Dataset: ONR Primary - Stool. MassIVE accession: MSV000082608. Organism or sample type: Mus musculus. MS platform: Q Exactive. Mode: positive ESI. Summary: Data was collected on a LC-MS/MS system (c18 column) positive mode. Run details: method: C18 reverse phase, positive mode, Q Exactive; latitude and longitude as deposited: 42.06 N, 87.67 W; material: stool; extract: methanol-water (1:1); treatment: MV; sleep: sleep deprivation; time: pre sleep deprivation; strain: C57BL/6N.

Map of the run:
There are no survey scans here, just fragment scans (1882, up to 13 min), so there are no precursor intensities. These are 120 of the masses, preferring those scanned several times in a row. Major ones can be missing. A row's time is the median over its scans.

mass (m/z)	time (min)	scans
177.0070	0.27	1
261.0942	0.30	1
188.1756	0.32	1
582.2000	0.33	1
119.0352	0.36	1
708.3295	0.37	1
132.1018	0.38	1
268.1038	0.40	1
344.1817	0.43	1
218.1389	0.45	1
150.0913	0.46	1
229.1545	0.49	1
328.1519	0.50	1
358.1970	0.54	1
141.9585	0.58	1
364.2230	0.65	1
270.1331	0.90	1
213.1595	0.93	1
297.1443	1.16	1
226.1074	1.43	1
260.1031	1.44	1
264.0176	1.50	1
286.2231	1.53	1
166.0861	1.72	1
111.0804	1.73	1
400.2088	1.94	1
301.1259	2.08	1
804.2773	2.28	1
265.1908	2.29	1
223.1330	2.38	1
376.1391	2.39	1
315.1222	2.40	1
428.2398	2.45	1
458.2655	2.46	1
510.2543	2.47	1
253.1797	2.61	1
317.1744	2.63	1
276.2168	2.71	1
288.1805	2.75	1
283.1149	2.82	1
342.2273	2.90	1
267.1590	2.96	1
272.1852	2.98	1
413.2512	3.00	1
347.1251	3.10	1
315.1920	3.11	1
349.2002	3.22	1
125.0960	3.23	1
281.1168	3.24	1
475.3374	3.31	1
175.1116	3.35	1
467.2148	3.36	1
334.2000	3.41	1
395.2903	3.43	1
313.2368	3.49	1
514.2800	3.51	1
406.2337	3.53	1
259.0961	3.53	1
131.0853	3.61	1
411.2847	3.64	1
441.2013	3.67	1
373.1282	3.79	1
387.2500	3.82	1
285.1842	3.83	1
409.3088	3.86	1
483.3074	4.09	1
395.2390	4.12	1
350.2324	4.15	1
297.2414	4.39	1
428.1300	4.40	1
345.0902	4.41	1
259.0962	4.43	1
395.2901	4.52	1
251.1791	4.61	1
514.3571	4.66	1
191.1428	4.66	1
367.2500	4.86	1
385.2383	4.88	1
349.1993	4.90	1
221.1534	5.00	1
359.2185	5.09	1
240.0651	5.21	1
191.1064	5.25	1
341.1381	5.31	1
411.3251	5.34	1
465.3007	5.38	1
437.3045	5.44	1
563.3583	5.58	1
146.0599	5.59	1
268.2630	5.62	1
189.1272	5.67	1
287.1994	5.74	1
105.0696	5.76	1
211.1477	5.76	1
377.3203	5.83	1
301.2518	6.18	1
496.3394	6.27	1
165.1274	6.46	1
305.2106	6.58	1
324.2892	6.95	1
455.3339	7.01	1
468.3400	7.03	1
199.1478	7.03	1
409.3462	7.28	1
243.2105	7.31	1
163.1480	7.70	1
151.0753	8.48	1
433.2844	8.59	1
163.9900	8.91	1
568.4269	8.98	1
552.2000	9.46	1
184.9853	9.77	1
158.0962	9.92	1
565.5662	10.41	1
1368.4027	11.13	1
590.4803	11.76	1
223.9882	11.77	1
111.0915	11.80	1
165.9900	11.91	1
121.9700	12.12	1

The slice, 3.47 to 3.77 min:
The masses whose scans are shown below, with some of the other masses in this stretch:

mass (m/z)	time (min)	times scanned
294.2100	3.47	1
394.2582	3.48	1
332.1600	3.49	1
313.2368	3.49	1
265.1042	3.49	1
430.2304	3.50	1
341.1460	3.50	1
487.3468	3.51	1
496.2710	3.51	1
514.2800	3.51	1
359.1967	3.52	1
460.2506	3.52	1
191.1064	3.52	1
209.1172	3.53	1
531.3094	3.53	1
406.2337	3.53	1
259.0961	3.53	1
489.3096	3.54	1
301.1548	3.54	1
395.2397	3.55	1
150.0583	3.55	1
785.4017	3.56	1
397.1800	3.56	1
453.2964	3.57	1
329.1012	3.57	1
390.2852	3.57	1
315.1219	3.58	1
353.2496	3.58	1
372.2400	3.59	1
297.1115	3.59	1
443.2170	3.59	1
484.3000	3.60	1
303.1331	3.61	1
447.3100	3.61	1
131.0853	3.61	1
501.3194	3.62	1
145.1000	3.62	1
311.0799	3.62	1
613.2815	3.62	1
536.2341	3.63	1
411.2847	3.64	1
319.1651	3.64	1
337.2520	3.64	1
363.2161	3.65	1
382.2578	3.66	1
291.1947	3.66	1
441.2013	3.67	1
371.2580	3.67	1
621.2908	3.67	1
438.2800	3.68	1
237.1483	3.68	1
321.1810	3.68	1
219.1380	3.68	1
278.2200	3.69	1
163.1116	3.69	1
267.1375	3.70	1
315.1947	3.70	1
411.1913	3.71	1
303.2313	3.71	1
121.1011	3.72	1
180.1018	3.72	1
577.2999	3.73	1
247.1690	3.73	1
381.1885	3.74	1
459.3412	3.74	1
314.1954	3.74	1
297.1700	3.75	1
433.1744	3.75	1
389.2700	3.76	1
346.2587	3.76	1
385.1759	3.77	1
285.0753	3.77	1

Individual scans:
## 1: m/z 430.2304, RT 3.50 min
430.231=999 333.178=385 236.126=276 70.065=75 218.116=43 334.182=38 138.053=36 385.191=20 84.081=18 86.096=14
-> Peaks explained: 333.178 C16H26N2NaO4+, 236.126 C11H19NNaO3+, 218.116 C11H17NNaO2+, 70.065 C4H8N+. Ion C21H33N3NaO5+, likely [M+Na]+ of C21H33N3O5; structure open.

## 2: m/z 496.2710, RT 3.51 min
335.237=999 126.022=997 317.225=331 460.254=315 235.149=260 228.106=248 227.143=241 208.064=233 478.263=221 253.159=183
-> Peaks explained: 335.237 C24H31O+, 317.225 C24H29+, 126.022 C2H8NO3S+. Ion formula C26H42NO6S+; adduct and structure open. Likely class: Steroids and steroid derivatives.

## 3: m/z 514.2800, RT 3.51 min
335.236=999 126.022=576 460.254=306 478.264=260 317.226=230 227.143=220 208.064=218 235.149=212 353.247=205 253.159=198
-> Assigned product ions: 478.264 C26H40NO5S+, 335.236 C24H31O+, 317.226 C24H29+, 126.022 C2H8NO3S+. [M+H]+ of C26H43NO7S; best candidate, uncertain: 7-oxo-taurodeoxycholate, CC(CCC(=O)NCCS(=O)(=O)O)C1CCC2C3C(=O)CC4CC(O)CCC4(C)C3CC(O)C12C.
Ranked candidates for C26H43NO7S [M+H]+: 7-oxo-taurodeoxycholate, CC(CCC(=O)NCCS(=O)(=O)O)C1CCC2C3C(=O)CC4CC(O)CCC4(C)C3CC(O)C12C: 53% | none of these: 47%

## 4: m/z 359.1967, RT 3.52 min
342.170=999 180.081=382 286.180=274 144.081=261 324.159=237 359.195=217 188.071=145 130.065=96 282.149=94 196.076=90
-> Peaks explained: 342.170 C20H24NO4+, 286.180 C18H24NO2+, 180.081 C13H10N+. Ion C20H27N2O4+, likely [M+H]+ of C20H26N2O4; structure open.
Ranked candidates for C20H26N2O4 [M+H]+: O=C(O)CCCCCCCC1NC(C(=O)O)Cc2c1[nH]c1ccccc21 (in silico): 17% | none of these: 83%

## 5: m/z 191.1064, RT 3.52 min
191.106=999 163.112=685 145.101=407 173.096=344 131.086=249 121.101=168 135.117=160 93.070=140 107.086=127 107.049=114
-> Assigned product ions: 173.096 C12H13O+, 163.112 C11H15O+, 145.101 C11H13+. Ion formula C12H15O2+; adduct and structure open.

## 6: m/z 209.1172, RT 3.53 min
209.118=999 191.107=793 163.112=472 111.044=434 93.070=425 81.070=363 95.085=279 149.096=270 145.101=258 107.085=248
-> Assigned ions: 191.107 C12H15O2+, 163.112 C11H15O+, 111.044 C6H7O2+. Ion formula C12H17O3+; adduct and structure open.

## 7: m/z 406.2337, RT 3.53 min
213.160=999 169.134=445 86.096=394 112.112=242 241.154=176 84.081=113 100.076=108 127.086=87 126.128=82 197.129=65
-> Fragment formulas: 213.160 C11H21N2O2+, 169.134 C9H17N2O+, 112.112 C7H14N+, 86.096 C5H12N+. Ion C21H32N3O5+, likely [M+H]+ of C21H31N3O5; structure open.

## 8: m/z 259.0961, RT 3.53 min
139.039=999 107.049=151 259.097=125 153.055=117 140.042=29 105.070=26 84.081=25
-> Fragment formulas: 153.055 C8H9O3+, 139.039 C7H7O3+, 107.049 C7H7O+. Ion formula C15H15O4+; adduct and structure open.

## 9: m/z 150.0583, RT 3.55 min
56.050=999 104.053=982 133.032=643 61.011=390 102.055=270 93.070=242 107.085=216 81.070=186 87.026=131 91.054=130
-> Peaks explained: 133.032 C5H9O2S+, 104.053 C4H10NS+, 56.050 C3H6N+. Best structure, with high confidence: Methionine, CSCCC(N)C(=O)O (C5H11NO2S, [M+H]+).
Ranked candidates for C5H11NO2S [M+H]+: Methionine, CSCCC(N)C(=O)O: 98% | none of these: 2%

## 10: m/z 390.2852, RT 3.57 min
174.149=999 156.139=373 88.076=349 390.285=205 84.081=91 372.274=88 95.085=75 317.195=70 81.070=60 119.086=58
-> Best ion formula, uncertain: C20H40NO6+. Another ion of the same compound would help confirm this.

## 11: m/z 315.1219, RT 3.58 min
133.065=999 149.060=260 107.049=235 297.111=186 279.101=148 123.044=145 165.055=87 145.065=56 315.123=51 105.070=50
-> Precursor loses H2O to 297.111, 2 H2O to 279.101. Peaks explained: 297.111 C18H17O4+, 149.060 C9H9O2+, 133.065 C9H9O+, 107.049 C7H7O+. Ion C18H19O5+, likely [M+H]+ of C18H18O5; structure open.
Ranked candidates for C18H18O5 [M+H]+: 5-Hydroxyenterolactone, O=C1OCC(Cc2cccc(O)c2)C1Cc1cc(O)cc(O)c1: 26% | 4'-Hydroxyenterolactone, O=C1OCC(Cc2ccc(O)c(O)c2)C1Cc1cccc(O)c1: 10% | 4-Hydroxyenterolactone, O=C1OCC(Cc2cccc(O)c2)C1Cc1ccc(O)c(O)c1: 8% | 6'-Hydroxyenterolactone, O=C1OCC(Cc2cc(O)ccc2O)C1Cc1cccc(O)c1: 4% | 6-Hydroxyenterolactone, O=C1OCC(Cc2cccc(O)c2)C1Cc1cc(O)ccc1O: 4% | none of these: 48%

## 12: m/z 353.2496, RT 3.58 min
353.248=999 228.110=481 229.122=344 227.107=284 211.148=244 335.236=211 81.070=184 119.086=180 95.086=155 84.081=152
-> Fragments with one fitting formula: 119.086 C9H11+, 95.086 C7H11+, 84.081 C5H10N+, 81.070 C6H9+. Possible markers: 84.081 (lysine or pipecolate immonium).

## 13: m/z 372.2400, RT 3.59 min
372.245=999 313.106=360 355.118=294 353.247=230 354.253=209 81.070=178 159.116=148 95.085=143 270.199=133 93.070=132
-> Fragments with one fitting formula: 159.116 C12H15+, 95.085 C7H11+, 93.070 C7H9+, 81.070 C6H9+.

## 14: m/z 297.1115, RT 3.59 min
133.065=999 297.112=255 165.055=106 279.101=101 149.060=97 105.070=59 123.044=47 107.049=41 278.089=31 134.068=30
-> Elutes with scan 11, and the two masses fit one molecule, C18H18O5, as [M+H]+ there and [M+H-H2O]+ here. The ion is then C18H17O4+.

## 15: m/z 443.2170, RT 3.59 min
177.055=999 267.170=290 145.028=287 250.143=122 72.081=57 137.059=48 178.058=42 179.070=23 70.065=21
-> Peaks explained: 267.170 C14H23N2O3+, 250.143 C14H20NO3+, 177.055 C10H9O3+, 145.028 C9H5O2+. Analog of Diferuloyl putrescine (COc1cc(C=CC(=O)NCCCCNC(=O)C=Cc2ccc(O)c(OC)c2)ccc1O); mass difference +2.0157, +H2. That gives C24H30N2O6 ([M+H]+). Reads as two more hydrogens (a reduced form). Treat the relationship as a lead only.

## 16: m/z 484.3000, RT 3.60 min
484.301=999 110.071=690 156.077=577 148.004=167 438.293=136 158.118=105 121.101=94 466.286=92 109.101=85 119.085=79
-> Best ion formula, uncertain: C24H42N3O7+. A better scan would help confirm this.

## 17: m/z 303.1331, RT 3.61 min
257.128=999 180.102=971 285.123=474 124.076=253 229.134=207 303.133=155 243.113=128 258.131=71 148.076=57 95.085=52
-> Ion C16H19N2O4+, likely [M+H]+ of C16H18N2O4; structure open.
Ranked candidates for C16H18N2O4 [M+H]+: C=CC1=C(C)C(=CC2=C(C)C(CCC(=O)O)C(=O)N2)NC1=O: 17% | none of these: 83%

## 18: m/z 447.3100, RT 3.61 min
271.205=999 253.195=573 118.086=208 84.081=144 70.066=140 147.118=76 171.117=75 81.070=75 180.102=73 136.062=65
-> Fragments with one fitting formula: 118.086 C5H12NO2+, 84.081 C5H10N+, 81.070 C6H9+, 70.066 C4H8N+.

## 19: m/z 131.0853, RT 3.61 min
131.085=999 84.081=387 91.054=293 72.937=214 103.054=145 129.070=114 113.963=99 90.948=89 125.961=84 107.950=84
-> Precursor loses C2H4 to 103.054. Fragments with one fitting formula: 129.070 C10H9+, 103.054 C8H7+, 91.054 C7H7+. Possible markers: 91.054 (benzyl or tropylium).

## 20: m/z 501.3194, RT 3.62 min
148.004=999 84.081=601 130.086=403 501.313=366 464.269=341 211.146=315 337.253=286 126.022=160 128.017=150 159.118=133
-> Fragments with one fitting formula: 130.086 C6H12NO2+, 84.081 C5H10N+. Possible markers: 84.081 (lysine or pipecolate immonium).

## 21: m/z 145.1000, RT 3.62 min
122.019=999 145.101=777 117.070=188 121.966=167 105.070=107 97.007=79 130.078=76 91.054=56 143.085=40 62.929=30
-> Precursor loses C2H4 to 117.070. Fragments with one fitting formula: 117.070 C9H9+, 105.070 C8H9+, 91.054 C7H7+.

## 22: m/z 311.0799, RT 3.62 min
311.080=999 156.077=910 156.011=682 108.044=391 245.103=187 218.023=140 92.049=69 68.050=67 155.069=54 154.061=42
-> Assigned ions: 156.077 C6H10N3O2+, 156.011 C6H6NO2S+, 108.044 C6H6NO+. C12H14N4O4S, seen as [M+H]+. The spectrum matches Sulfadimethoxine, COc1cc(NS(=O)(=O)c2ccc(N)cc2)nc(OC)n1 (MSI level 2). Ambiguous: Sulfadoxine (COc1ncnc(NS(=O)(=O)c2ccc(N)cc2)c1OC) fits too.

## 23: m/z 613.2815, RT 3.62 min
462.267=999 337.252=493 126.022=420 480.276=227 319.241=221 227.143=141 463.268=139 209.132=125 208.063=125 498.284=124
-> Ion formula C26H49N2O10S2+; adduct and structure open.

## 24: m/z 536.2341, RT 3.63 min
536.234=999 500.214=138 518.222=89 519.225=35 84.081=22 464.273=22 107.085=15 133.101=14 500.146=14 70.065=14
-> Precursor loses 2 H2O to 500.214. Peaks explained: 500.214 C24H30N5O7+, 133.101 C10H13+, 107.085 C8H11+, 84.081 C5H10N+. Best ion formula, uncertain: C24H34N5O9+.
Ranked candidates for C24H33N5O9 [M+H]+: Cc1cc2nc3c(=O)n(CCCCCCC(=O)O)c(=O)[nH]c3nc2cc1NCC(O)C(O)C(O)C(O)CO: 6% | Cc1cc2nc3c(=O)[nH]c(=O)nc-3n(CCCCCCC(=O)O)c2cc1NCC(O)C(O)C(O)C(O)CO: 5% | none of these: 89%

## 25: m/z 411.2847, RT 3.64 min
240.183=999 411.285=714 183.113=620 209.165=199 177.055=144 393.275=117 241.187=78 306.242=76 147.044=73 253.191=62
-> Precursor loses H2O to 393.275. Best ion formula, uncertain: C22H39N2O5+. A better scan would help confirm this.

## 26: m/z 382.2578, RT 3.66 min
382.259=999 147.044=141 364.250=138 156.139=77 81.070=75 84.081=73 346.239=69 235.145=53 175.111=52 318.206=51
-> Assigned ions: 156.139 C9H18NO+, 147.044 C9H7O2+, 84.081 C5H10N+, 81.070 C6H9+. Best ion formula, uncertain: C21H36NO5+.

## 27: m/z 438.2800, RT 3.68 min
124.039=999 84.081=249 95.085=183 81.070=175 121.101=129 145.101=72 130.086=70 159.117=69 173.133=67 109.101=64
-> Fragments with one fitting formula: 124.039 C6H6NO2+, 121.101 C9H13+, 95.085 C7H11+, 84.081 C5H10N+, 81.070 C6H9+. Possible markers: 84.081 (lysine or pipecolate immonium).

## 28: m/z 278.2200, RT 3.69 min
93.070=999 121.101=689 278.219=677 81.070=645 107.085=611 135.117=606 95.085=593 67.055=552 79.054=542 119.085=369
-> Fragments with one fitting formula: 95.085 C7H11+, 81.070 C6H9+, 67.055 C5H7+.

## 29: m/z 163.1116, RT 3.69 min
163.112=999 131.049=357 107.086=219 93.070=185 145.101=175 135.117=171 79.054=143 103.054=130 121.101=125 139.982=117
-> Precursor loses H2O to 145.101, CO to 135.117, C2H2O to 121.101. Assigned ions: 145.101 C11H13+, 135.117 C10H15+, 107.086 C8H11+, 103.054 C8H7+, 93.070 C7H9+, 79.054 C6H7+. Ion formula C11H15O+; adduct and structure open.

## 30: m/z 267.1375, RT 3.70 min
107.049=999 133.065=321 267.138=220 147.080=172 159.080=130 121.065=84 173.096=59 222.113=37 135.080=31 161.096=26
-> Peaks explained: 147.080 C10H11O+, 133.065 C9H9O+, 107.049 C7H7O+. Ion C18H19O2+, likely [M+H]+ of C18H18O2; structure open.
Ranked candidates for C18H18O2 [M+H]+: 4b,5,6,10b,11,12-hexahydrochrysene-2,8-diol, Oc1ccc2c(c1)CCC1c3ccc(O)cc3CCC21: 8% | Oc1ccc2c(c1)CCC1(C2)Cc2ccc(O)cc2C1: 5% | Oc1ccc2c(c1)CC1(CC2)Cc2ccc(O)cc2C1: 4% | none of these: 83%

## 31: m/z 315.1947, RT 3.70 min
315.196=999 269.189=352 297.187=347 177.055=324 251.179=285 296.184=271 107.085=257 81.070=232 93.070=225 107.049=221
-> Precursor loses CH2O2 to 269.189, CH2O2 + H2O to 251.179. Fragments with one fitting formula: 107.085 C8H11+, 107.049 C7H7O+, 93.070 C7H9+, 81.070 C6H9+.

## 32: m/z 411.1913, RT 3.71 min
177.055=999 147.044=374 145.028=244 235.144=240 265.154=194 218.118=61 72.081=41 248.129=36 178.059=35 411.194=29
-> Assigned product ions: 177.055 C10H9O3+, 147.044 C9H7O2+. [M+H]+ of C23H26N2O5, probably COc1cc(C=CC(=O)NCCCCNC(=O)C=Cc2ccc(O)cc2)ccc1O. Likely class: Cinnamic acids and derivatives.
Ranked candidates for C23H26N2O5 [M+H]+: COc1cc(C=CC(=O)NCCCCNC(=O)C=Cc2ccc(O)cc2)ccc1O: 71% | Coumaroyl feruloylputrescine, COc1cc(C=CC(=O)N(CCCCN)C(=O)C=Cc2ccc(O)cc2)ccc1O: 4% | none of these: 25%

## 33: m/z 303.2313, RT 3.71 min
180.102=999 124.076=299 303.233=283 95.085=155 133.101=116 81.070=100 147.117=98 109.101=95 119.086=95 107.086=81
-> Best ion formula, uncertain: C20H31O2+. A better scan would help confirm this. Much of the strong signal is not assigned to this ion.

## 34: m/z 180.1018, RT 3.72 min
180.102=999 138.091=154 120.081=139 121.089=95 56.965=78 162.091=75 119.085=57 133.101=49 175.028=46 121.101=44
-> Precursor loses H2O to 162.091, C2H2O to 138.091, C2H4O2 to 120.081. Ion formula C10H14NO2+; adduct and structure open. A better scan would help confirm this.

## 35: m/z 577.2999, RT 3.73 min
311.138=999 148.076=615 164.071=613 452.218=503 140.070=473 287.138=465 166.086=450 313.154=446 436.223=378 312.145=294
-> Assigned ions: 311.138 C18H19N2O3+, 164.071 C9H10NO2+, 148.076 C9H10NO+. Best ion formula, uncertain: C32H41N4O6+.

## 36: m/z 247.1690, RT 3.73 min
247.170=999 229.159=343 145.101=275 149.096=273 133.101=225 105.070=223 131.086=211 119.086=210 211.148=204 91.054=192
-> Precursor loses H2O to 229.159, 2 H2O to 211.148. Fragments with one fitting formula: 149.096 C10H13O+, 145.101 C11H13+, 133.101 C10H13+, 131.086 C10H11+, 105.070 C8H9+.

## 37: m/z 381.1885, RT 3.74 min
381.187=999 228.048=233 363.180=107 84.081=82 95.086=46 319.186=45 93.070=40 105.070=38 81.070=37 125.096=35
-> Fragments with one fitting formula: 105.070 C8H9+, 95.086 C7H11+, 93.070 C7H9+, 84.081 C5H10N+, 81.070 C6H9+. Possible markers: 84.081 (lysine or pipecolate immonium).

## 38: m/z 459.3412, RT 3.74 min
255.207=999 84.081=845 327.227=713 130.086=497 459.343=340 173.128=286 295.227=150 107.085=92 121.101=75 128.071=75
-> Fragments: 327.227 C17H31N2O4+, 255.207 C14H27N2O2+, 130.086 C6H12NO2+, 84.081 C5H10N+. Ion C24H47N2O6+, likely [M+H]+ of C24H46N2O6; structure open.

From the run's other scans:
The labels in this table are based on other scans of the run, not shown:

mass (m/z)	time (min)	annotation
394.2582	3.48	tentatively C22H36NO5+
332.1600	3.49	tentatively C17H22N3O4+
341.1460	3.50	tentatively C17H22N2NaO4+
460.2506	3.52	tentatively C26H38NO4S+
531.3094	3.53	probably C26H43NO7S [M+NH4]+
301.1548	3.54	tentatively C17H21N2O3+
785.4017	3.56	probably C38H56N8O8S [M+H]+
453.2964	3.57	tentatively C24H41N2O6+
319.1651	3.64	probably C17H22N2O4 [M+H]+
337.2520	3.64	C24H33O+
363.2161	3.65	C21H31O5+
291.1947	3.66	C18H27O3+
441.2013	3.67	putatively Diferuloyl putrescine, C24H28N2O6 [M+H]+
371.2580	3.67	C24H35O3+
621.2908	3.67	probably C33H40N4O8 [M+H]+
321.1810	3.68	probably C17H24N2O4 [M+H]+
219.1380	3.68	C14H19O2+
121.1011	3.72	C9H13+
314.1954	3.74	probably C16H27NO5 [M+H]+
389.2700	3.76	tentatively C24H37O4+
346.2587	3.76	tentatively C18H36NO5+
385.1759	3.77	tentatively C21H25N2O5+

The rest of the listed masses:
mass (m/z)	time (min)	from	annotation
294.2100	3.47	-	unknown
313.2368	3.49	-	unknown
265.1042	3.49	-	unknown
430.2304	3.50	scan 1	probably C21H33N3O5 [M+Na]+
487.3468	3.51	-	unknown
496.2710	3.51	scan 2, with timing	probably [M+H-H2O]+ of the molecule that gives 514.2800 (tentatively 7-oxo-taurodeoxycholate)
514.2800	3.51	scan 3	tentatively 7-oxo-taurodeoxycholate, C26H43NO7S [M+H]+
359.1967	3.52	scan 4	probably C20H26N2O4 [M+H]+
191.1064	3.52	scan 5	C12H15O2+
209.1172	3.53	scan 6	C12H17O3+
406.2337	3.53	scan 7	probably C21H31N3O5 [M+H]+
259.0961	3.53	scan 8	C15H15O4+
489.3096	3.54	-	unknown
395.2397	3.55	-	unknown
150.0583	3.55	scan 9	Methionine, C5H11NO2S [M+H]+
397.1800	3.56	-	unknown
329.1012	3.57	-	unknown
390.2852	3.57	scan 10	tentatively C20H40NO6+
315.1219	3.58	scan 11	probably C18H18O5 [M+H]+
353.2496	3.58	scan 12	unknown
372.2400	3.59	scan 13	unknown
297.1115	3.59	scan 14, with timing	probably [M+H-H2O]+ of the molecule that gives 315.1219 (C18H18O5)
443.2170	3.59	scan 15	probably C24H30N2O6 [M+H]+
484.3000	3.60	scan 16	tentatively C24H42N3O7+
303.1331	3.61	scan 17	probably C16H18N2O4 [M+H]+
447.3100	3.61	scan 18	unknown
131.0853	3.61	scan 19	unknown
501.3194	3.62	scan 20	unknown
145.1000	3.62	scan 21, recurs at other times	unknown (perhaps background, or a peak's tail)
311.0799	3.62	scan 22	putatively Sulfadimethoxine or an isomer, C12H14N4O4S [M+H]+, often an added standard
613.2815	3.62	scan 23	C26H49N2O10S2+
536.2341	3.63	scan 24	tentatively C24H34N5O9+
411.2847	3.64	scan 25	tentatively C22H39N2O5+
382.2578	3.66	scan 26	tentatively C21H36NO5+
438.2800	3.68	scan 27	unknown
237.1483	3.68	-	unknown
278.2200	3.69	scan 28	unknown
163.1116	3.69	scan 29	C11H15O+
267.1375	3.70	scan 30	probably C18H18O2 [M+H]+
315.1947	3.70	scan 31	unknown
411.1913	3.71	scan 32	likely COc1cc(C=CC(=O)NCCCCNC(=O)C=Cc2ccc(O)cc2)ccc1O, C23H26N2O5 [M+H]+
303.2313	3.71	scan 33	tentatively C20H31O2+ (the spectrum may be mixed)
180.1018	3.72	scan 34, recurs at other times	probably C10H14NO2+ (perhaps background, or a peak's tail)
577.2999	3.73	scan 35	tentatively C32H41N4O6+
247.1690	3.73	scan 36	unknown
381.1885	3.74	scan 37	unknown
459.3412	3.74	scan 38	probably C24H46N2O6 [M+H]+
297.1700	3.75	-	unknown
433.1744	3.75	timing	probably [M+Na]+ of the molecule that gives 411.1913 (C23H26N2O5)
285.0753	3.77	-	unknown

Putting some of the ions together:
- At 3.51 min, 2 masses probably come from one molecule, tentatively 7-oxo-taurodeoxycholate (C26H43NO7S): 514.2800 [M+H]+ and 496.2710 [M+H-H2O]+.
- At 3.58 min, 2 masses probably come from one molecule, C18H18O5: 315.1219 [M+H]+ and 297.1115 [M+H-H2O]+.
- At 3.71 min, 2 masses probably come from one molecule, likely COc1cc(C=CC(=O)NCCCCNC(=O)C=Cc2ccc(O)cc2)ccc1O (C23H26N2O5): 411.1913 [M+H]+ and 433.1744 [M+Na]+.